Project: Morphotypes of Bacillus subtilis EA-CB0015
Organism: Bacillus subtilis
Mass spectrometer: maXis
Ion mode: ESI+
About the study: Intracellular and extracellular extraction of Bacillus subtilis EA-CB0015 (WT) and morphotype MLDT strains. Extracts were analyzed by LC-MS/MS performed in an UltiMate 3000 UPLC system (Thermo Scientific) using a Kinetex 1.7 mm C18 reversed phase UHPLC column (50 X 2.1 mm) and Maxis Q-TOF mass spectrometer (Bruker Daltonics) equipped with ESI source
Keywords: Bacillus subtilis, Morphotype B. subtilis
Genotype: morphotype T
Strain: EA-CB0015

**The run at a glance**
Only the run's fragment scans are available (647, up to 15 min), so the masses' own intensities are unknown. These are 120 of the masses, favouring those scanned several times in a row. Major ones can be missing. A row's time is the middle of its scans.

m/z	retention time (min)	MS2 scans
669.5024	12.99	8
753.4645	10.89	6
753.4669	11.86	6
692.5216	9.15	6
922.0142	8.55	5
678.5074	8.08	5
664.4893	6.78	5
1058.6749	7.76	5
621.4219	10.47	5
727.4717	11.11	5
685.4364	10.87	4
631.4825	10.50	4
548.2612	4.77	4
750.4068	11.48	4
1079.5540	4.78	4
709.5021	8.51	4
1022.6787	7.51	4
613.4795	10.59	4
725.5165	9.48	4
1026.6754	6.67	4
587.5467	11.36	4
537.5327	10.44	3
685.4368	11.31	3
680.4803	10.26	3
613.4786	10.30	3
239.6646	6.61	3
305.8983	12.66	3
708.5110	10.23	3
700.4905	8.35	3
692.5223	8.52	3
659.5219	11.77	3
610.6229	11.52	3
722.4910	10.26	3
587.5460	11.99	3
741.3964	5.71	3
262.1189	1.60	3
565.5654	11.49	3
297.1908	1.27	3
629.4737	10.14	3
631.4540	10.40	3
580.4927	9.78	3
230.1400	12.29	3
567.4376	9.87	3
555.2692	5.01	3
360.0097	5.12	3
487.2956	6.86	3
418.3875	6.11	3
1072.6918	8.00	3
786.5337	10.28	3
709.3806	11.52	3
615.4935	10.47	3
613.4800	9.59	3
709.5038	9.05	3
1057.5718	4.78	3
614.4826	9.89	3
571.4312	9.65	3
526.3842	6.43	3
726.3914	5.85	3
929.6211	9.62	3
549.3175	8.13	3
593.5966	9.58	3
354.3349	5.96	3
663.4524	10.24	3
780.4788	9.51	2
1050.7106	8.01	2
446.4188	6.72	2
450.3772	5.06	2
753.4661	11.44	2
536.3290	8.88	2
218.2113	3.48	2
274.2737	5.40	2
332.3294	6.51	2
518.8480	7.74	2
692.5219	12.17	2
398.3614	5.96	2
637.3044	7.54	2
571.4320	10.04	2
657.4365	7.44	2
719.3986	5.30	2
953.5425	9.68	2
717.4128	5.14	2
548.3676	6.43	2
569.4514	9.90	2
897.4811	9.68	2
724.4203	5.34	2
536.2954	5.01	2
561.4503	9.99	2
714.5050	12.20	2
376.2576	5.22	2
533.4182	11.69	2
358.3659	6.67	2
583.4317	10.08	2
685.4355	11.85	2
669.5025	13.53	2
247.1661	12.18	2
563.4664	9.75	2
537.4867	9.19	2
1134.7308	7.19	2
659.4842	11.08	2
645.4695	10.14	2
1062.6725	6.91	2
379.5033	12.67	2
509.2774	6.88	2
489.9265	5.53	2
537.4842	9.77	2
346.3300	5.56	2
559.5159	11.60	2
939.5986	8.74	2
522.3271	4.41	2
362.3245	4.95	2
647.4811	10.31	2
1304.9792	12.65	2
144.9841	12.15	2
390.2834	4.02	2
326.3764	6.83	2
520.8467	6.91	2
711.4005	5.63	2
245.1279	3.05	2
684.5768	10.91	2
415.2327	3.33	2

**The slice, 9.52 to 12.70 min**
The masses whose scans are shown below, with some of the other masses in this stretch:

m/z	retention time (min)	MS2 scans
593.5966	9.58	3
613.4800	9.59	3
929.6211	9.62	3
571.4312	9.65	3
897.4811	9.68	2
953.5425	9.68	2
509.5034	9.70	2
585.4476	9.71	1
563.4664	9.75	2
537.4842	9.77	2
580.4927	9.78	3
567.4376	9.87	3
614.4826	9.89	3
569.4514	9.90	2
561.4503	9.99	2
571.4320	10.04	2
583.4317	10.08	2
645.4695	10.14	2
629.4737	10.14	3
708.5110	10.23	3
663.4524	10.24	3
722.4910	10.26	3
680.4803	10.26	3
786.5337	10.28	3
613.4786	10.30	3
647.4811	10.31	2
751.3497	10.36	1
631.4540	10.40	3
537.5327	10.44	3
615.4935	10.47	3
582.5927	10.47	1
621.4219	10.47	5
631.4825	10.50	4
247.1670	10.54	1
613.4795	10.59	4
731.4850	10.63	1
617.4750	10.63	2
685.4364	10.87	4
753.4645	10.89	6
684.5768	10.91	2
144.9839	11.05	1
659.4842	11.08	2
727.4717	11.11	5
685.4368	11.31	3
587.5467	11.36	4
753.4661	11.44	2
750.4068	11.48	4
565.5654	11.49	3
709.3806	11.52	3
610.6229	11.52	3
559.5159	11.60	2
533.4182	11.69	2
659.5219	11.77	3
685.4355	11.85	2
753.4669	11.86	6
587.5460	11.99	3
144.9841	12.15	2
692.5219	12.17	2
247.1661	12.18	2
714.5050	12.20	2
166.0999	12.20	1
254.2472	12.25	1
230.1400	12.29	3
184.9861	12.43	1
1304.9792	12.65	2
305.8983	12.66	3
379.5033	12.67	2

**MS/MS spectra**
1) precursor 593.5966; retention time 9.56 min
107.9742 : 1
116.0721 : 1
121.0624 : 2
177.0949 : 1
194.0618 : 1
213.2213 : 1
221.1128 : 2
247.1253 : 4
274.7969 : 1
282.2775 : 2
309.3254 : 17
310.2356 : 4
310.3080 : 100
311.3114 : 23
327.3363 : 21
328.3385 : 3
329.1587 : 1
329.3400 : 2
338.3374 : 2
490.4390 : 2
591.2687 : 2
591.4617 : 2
Composition C38H77N2O2+; not identified further. This scan alone may not settle the call.

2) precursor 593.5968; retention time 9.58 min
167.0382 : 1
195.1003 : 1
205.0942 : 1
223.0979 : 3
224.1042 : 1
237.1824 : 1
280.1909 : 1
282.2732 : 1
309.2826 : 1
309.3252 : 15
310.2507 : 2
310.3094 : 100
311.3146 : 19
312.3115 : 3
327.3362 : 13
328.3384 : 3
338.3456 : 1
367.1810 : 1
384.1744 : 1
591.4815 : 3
Likely CCCCCCCCCCCCCCCCCC(=O)NCCNC(=O)CCCCCCCCCCCCCCCCC or a close isomer (C38H76N2O2, [M+H]+). (p = 0.75). Class: Fatty Acyls.
Fragment ions: 309.3252 = C20H41N2+ | 310.3094 = C20H40NO+ | 327.3362 = C20H43N2O+

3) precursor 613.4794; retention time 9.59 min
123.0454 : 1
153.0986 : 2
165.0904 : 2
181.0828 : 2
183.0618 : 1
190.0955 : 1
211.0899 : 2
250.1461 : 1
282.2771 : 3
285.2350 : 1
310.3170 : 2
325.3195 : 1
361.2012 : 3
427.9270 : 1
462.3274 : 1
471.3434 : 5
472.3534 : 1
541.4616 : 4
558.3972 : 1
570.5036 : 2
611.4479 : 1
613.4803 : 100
Best ion formula, uncertain: C37H66NaO5+. This ion alone may not settle the call.

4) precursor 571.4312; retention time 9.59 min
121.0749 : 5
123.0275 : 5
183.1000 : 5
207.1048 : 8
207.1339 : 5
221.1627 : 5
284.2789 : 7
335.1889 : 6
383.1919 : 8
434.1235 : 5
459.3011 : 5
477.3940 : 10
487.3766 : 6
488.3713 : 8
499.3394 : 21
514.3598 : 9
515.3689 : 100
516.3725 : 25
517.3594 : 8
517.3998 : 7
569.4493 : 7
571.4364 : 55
Best ion formula, uncertain: C34H60NaO5+. This scan alone may not settle the call. (p = 0.70).
Fragment ions: 183.1000 = C8H16NaO3+ | 499.3394 = C29H48NaO5+ loss of C5H12 | 515.3689 = C30H52NaO5+ loss of C4H8 | 571.4364 = C34H60NaO5+ precursor

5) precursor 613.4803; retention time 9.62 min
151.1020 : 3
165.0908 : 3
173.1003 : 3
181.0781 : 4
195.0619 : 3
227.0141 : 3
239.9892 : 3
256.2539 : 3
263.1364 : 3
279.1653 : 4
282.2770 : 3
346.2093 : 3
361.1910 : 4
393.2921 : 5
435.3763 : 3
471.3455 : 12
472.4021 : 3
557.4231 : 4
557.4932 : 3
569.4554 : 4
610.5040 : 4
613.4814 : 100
Best ion formula, uncertain: C37H66NaO5+. This ion alone may not settle the call.

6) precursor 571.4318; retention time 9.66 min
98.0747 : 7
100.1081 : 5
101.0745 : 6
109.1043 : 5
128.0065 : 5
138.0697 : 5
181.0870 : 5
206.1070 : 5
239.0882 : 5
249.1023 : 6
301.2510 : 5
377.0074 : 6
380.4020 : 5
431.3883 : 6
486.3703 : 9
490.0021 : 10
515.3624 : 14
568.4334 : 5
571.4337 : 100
Best ion formula, uncertain: C34H60NaO5+. This scan alone may not settle the call.

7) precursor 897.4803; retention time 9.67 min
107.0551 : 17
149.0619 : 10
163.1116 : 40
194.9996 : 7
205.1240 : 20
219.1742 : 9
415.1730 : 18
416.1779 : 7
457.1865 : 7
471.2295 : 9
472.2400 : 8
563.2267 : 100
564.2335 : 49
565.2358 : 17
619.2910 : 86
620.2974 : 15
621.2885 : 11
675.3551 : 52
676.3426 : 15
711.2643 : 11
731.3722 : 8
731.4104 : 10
Best ion formula, uncertain: C53H69O12+. (p = 0.57).
Candidates for C53H68O12 [M+H]+, with the chance of each: CC(C)(C)c1cc(CCC(=O)OCC(COC(=O)CCc2ccc(O)cc2)(COC(=O)CCc2ccc(O)cc2)COC(=O)CCc2cc(C(C)(C)C)c(O)c(C(C)(C)C)c2)ccc1O (in silico), p=0.14 | other, p=0.86
Fragment ions: 163.1116 = C11H15O+ | 205.1240 = C13H17O2+ | 219.1742 = C15H23O+ | 457.1865 = C25H29O8+ | 471.2295 = C34H31O2+ | 563.2267 = C32H35O9+ | 619.2910 = C36H43O9+ | 675.3551 = C40H51O9+ | 731.4104 = C51H55O4+

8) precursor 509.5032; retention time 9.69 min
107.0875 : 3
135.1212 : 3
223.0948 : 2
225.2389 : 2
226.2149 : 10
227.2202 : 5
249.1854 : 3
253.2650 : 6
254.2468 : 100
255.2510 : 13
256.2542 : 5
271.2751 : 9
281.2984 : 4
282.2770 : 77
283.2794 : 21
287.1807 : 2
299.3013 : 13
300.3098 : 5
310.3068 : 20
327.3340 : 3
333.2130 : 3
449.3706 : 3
Composition C32H65N2O2+; not identified further. This scan alone may not settle the call.

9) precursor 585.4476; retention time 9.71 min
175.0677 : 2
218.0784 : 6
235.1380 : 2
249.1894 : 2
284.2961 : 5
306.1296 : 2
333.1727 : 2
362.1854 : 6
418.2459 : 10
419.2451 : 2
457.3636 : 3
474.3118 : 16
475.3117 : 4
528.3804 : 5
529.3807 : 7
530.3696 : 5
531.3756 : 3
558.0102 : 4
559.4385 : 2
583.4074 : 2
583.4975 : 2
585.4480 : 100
Best ion formula, uncertain: C35H62NaO5+. This ion alone may not settle the call.

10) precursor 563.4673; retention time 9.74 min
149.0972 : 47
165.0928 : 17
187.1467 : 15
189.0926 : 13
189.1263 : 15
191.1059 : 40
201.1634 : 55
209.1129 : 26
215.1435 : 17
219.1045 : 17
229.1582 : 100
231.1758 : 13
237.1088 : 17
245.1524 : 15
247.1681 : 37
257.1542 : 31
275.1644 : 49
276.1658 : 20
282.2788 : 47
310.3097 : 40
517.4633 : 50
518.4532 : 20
Likely formula C35H62O5 ([M+H]+, ion C35H63O5+). This scan alone may not settle the call. (p = 0.81).
Fragment ions: 149.0972 = C10H13O+ | 165.0928 = C10H13O2+ | 189.0926 = C12H13O2+ | 189.1263 = C13H17O+ | 191.1059 = C12H15O2+ | 201.1634 = C15H21+ | 215.1435 = C15H19O+ | 229.1582 = C16H21O+ | 231.1758 = C16H23O+ | 245.1524 = C16H21O2+ | 247.1681 = C16H23O2+ | 257.1542 = C17H21O2+ | 275.1644 = C17H23O3+ | 517.4633 = C34H61O3+ loss of CH2O2

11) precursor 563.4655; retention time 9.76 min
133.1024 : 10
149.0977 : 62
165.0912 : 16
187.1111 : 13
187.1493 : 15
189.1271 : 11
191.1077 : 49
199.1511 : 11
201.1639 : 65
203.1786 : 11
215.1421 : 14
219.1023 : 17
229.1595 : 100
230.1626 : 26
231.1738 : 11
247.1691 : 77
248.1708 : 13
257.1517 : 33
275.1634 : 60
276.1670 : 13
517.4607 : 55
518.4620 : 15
Likely formula C35H62O5 ([M+H]+, ion C35H63O5+). (p = 0.87).
Fragment ions: 133.1024 = C10H13+ | 149.0977 = C10H13O+ | 165.0912 = C10H13O2+ | 187.1111 = C13H15O+ | 187.1493 = C14H19+ | 189.1271 = C13H17O+ | 191.1077 = C12H15O2+ | 201.1639 = C15H21+ | 203.1786 = C15H23+ | 215.1421 = C15H19O+ | 219.1023 = C13H15O3+ | 229.1595 = C16H21O+ | 231.1738 = C16H23O+ | 247.1691 = C16H23O2+ | 275.1634 = C17H23O3+ | 517.4607 = C34H61O3+ loss of CH2O2

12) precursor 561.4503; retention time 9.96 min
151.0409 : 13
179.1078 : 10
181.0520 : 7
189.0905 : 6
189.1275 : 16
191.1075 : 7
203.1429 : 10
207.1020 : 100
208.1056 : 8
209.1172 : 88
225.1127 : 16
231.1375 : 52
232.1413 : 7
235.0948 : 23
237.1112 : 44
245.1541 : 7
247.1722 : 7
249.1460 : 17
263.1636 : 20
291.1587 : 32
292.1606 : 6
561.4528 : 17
Likely formula C35H60O5 ([M+H]+, ion C35H61O5+). (p = 0.81).
Fragment ions: 179.1078 = C11H15O2+ | 189.0905 = C12H13O2+ | 189.1275 = C13H17O+ | 191.1075 = C12H15O2+ | 203.1429 = C14H19O+ | 207.1020 = C12H15O3+ | 209.1172 = C12H17O3+ | 225.1127 = C12H17O4+ | 231.1375 = C15H19O2+ | 237.1112 = C13H17O4+ | 245.1541 = C16H21O2+ | 247.1722 = C16H23O2+ | 263.1636 = C16H23O3+ | 291.1587 = C17H23O4+ | 561.4528 = C35H61O5+ precursor

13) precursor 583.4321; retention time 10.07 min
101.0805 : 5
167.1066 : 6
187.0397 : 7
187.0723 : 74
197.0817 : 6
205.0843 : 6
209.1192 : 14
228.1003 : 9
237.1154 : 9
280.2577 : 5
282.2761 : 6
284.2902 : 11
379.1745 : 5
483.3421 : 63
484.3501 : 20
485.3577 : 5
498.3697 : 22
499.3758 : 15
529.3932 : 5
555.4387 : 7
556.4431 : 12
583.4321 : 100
Likely formula C35H60O5 ([M+Na]+, ion C35H60NaO5+). This ion alone may not settle the call. (p = 0.73).
Fragment ions: 167.1066 = C10H15O2+ | 187.0397 = C11H7O3+ | 187.0723 = C10H12NaO2+ | 197.0817 = C10H13O4+ | 205.0843 = C10H14NaO3+ | 209.1192 = C12H17O3+ | 483.3421 = C29H48NaO4+ | 485.3577 = C29H50NaO4+ loss of C6H10O | 555.4387 = C34H60NaO4+ loss of CO | 583.4321 = C35H60NaO5+ precursor

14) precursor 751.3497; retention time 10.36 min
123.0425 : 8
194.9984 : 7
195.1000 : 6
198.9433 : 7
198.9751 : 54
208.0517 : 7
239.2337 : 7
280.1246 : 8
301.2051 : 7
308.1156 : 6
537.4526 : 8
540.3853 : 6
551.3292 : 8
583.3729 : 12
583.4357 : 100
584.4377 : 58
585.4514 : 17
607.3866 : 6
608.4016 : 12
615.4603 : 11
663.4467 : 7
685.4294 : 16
No formula scored well. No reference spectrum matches.

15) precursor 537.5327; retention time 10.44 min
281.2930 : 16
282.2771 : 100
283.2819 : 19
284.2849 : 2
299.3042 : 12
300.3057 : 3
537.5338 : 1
Composition C34H69N2O2+; not identified further. This scan alone may not settle the call.

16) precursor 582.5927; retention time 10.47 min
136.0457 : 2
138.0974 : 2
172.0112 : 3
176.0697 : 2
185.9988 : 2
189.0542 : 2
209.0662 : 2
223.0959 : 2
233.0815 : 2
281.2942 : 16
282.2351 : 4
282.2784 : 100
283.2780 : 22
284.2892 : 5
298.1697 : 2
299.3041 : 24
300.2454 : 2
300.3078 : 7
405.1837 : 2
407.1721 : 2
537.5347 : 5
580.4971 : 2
[M+NH4]+ of C36H72N2O2; a weak lead is N-[2-(hexadecanoylamino)ethyl]octadecanamide, CCCCCCCCCCCCCCCCCC(=O)NCCNC(=O)CCCCCCCCCCCCCCC or something close to it. (p = 0.69).
Fragment ions: 281.2942 = C18H37N2+ | 282.2784 = C18H36NO+ | 299.3041 = C18H39N2O+ | 537.5347 = C34H69N2O2+ loss of C2H7N

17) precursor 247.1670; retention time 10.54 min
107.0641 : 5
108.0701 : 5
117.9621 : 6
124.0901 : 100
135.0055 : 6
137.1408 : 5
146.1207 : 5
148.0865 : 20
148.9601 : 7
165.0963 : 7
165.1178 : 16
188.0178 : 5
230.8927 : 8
Best ion formula, uncertain: C12H19N6+. This scan alone may not settle the call. Some main peaks are unassigned, so the spectrum may be mixed.

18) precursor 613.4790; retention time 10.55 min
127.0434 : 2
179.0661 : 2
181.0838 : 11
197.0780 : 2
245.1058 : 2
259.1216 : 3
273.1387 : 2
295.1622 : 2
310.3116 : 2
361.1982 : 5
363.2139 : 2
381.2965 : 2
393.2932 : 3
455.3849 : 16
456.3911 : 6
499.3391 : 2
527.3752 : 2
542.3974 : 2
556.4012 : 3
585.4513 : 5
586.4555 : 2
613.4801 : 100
Mass differences fit C2H4 to 585.4513. Ranked ion formulas (unconfirmed): C34H65N2O7+ 0.10. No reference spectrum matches.

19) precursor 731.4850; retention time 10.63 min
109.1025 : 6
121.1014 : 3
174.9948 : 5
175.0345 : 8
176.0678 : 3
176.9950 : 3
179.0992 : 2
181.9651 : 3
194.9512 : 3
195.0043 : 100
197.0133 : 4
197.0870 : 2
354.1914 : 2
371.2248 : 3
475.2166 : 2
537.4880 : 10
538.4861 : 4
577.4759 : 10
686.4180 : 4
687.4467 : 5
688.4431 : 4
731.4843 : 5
Best ion formula, uncertain: C37H73NaO10P+. (p = 0.58).
Fragment ions: 109.1025 = C8H13+ | 731.4843 = C37H73NaO10P+ precursor

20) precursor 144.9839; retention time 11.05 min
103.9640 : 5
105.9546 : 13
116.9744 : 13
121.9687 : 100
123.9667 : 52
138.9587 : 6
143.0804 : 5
Best ion formula, uncertain: C5H2N2NaS+. This scan alone may not settle the call. Some main peaks are unassigned, so the spectrum may be mixed.

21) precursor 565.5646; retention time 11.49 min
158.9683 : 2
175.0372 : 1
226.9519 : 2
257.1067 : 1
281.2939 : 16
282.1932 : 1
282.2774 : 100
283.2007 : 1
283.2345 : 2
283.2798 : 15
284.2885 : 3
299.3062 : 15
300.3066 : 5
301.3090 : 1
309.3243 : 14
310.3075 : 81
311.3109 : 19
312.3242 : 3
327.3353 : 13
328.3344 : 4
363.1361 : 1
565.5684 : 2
Likely N-[2-(hexadecanoylamino)ethyl]octadecanamide, CCCCCCCCCCCCCCCCCC(=O)NCCNC(=O)CCCCCCCCCCCCCCC or a close isomer (C36H72N2O2, [M+H]+). (p = 0.74). Class: Fatty Acyls. This scan alone may not settle the call.
Fragment ions: 281.2939 = C18H37N2+ | 282.2774 = C18H36NO+ | 299.3062 = C18H39N2O+ | 327.3353 = C20H43N2O+ | 565.5684 = C36H73N2O2+ precursor

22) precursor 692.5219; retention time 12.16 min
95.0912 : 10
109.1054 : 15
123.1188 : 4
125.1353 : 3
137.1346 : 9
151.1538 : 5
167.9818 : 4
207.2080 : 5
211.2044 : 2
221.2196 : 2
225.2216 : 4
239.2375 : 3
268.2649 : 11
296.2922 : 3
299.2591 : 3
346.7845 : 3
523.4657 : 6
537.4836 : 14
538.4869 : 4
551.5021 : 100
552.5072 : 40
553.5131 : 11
Lipid: PE 32:0 (C37H74NO8P, [M+H]+).
Fragment ions: 225.2216 = C15H29O+ | 268.2649 = C17H34NO+ | 551.5021 = C35H67O4+

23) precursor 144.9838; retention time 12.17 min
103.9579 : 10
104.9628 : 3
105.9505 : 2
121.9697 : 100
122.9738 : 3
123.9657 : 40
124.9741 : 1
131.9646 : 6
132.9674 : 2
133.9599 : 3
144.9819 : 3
Best ion formula, uncertain: C5H2N2NaS+. This spectrum alone may not be enough to confirm it. Some main peaks are unassigned, so the spectrum may be mixed.

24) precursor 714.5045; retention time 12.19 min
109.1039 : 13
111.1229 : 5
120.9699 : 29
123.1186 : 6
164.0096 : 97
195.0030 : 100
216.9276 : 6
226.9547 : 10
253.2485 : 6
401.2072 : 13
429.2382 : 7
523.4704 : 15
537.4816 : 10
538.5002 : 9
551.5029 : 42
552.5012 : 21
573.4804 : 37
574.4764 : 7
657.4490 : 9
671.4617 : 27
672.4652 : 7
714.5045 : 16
Comes out with scan 22, and together they fit one molecule, C37H74NO8P, as [M+H]+ there and [M+Na]+ here. So this ion is probably C37H74NNaO8P+.
Fragment ions: 120.9699 = C2H2O4P+ | 123.1186 = C9H15+ | 164.0096 = C2H8NNaO4P+ | 195.0030 = C3H9NaO6P+ | 401.2072 = C18H35NaO6P+ | 429.2382 = C20H39NaO6P+ | 657.4490 = C34H67NaO8P+ loss of C3H7N | 671.4617 = C35H69NaO8P+ loss of C2H5N | 714.5045 = C37H74NNaO8P+ precursor

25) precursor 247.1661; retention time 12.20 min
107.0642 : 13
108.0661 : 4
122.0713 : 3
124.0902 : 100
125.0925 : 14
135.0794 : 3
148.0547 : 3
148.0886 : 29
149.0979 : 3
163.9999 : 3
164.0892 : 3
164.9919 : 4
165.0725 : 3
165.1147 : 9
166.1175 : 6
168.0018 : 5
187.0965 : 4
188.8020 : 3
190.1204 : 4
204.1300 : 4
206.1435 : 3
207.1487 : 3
Composition C12H19N6+; not identified further. This scan alone may not settle the call. Some main peaks are unassigned, so the spectrum may be mixed.

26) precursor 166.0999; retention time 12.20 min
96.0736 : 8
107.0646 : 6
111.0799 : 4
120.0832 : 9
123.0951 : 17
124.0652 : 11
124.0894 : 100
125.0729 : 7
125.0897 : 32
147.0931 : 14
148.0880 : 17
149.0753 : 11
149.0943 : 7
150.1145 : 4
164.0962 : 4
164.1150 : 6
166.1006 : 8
Mass differences fit C2H2O to 124.0894, HNCO to 123.0951. No formula scored well. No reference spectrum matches.

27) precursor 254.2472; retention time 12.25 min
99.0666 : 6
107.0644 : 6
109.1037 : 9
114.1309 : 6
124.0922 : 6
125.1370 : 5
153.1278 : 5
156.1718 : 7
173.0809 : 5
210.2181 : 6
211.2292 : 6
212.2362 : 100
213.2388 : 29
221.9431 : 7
Best ion formula, uncertain: C16H32NO+. This scan alone may not settle the call. (p = 0.80).
Fragment ions: 153.1278 = C10H17O+ | 212.2362 = C14H30N+ loss of C2H2O

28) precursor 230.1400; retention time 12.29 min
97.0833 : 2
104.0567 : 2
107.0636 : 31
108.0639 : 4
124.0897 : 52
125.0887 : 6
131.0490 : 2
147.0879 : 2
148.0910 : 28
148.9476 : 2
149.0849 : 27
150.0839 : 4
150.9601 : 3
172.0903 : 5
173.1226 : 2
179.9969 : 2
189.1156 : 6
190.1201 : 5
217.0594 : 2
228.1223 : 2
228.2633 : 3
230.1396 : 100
Composition C12H16N5+; not identified further. This scan alone may not settle the call. Some main peaks are unassigned, so the spectrum may be mixed.

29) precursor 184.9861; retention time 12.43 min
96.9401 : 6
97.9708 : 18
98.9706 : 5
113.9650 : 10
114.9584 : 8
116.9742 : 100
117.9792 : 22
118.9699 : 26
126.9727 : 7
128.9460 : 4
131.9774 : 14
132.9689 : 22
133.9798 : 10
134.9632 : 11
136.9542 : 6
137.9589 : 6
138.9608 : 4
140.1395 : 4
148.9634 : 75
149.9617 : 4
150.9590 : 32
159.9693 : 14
Likely inorganic or metal-containing ion. (p = 0.80)

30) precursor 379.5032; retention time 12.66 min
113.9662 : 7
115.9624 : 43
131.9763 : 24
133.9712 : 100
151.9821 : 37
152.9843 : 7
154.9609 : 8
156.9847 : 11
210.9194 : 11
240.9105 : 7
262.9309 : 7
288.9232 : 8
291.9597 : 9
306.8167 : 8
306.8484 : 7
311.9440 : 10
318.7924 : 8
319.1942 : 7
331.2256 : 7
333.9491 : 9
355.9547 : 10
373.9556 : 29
Likely inorganic or metal-containing ion. This scan alone may not settle the call. (p = 0.78)

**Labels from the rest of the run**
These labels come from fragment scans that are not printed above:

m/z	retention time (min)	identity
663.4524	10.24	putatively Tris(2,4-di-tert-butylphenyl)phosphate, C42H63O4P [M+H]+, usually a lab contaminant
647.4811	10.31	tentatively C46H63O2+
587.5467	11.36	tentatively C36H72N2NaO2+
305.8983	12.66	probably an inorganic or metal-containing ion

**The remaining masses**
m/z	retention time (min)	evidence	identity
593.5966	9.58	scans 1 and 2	likely CCCCCCCCCCCCCCCCCC(=O)NCCNC(=O)CCCCCCCCCCCCCCCCC or an isomer, C38H76N2O2 [M+H]+, usually a lab contaminant
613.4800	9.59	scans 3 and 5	tentatively C37H66NaO5+
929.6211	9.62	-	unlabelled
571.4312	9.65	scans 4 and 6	tentatively C34H60NaO5+
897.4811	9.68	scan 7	tentatively C53H69O12+
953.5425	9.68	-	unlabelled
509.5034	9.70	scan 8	probably C32H65N2O2+
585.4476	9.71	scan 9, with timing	probably [M+Na]+ of the molecule that gives 563.4664 (C35H62O5)
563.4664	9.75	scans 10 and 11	probably C35H62O5 [M+H]+
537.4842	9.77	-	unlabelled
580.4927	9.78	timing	probably [M+NH4]+ of the molecule that gives 563.4664 (C35H62O5)
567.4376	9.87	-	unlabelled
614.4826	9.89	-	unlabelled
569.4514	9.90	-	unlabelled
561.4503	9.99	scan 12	probably C35H60O5 [M+H]+
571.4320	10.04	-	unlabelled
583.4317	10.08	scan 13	probably C35H60O5 [M+Na]+
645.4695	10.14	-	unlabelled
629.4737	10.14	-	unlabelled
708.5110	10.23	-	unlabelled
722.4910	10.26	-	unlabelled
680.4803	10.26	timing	probably [M+NH4]+ of the molecule that gives 663.4524 (putatively Tris(2,4-di-tert-butylphenyl)phosphate), usually a lab contaminant
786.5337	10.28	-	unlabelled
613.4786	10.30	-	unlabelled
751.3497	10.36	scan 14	unlabelled
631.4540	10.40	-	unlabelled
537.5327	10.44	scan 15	probably C34H69N2O2+
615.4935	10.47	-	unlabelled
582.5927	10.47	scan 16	tentatively N-[2-(hexadecanoylamino)ethyl]octadecanamide or an isomer, C36H72N2O2 [M+NH4]+, usually a lab contaminant
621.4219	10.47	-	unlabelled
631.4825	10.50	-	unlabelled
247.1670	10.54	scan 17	tentatively C12H19N6+ (the spectrum may be mixed)
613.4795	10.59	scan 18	unlabelled
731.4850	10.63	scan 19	tentatively C37H73NaO10P+
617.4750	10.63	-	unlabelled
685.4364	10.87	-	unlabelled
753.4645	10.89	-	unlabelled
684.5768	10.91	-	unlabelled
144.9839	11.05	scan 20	tentatively C5H2N2NaS+ (the spectrum may be mixed)
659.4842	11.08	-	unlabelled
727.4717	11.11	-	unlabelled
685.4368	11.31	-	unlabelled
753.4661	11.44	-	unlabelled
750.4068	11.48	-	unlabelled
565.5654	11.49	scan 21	likely N-[2-(hexadecanoylamino)ethyl]octadecanamide or an isomer, C36H72N2O2 [M+H]+, usually a lab contaminant
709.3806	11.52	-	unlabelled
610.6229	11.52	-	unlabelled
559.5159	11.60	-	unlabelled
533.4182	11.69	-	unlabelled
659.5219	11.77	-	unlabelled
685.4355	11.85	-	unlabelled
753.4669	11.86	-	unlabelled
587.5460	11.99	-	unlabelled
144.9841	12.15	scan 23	tentatively C5H2N2NaS+ (the spectrum may be mixed)
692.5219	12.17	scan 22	PE 32:0, C37H74NO8P [M+H]+
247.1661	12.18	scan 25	probably C12H19N6+ (the spectrum may be mixed)
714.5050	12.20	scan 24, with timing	probably [M+Na]+ of the molecule that gives 692.5219 (PE 32:0)
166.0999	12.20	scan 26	unlabelled
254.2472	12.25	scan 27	tentatively C16H32NO+
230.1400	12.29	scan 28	probably C12H16N5+ (the spectrum may be mixed)
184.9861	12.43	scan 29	probably an inorganic or metal-containing ion
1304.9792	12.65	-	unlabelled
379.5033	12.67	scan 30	probably an inorganic or metal-containing ion

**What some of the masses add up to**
- At 9.75 min, 3 masses probably come from one molecule, C35H62O5: 563.4664 [M+H]+, 585.4476 [M+Na]+ and 580.4927 [M+NH4]+.
- At 10.24 min, 2 masses probably come from one molecule, putatively Tris(2,4-di-tert-butylphenyl)phosphate (C42H63O4P), usually a lab contaminant: 663.4524 [M+H]+ and 680.4803 [M+NH4]+.
- At 12.17 min, 2 masses probably come from one molecule, PE 32:0 (C37H74NO8P): 692.5219 [M+H]+ and 714.5050 [M+Na]+.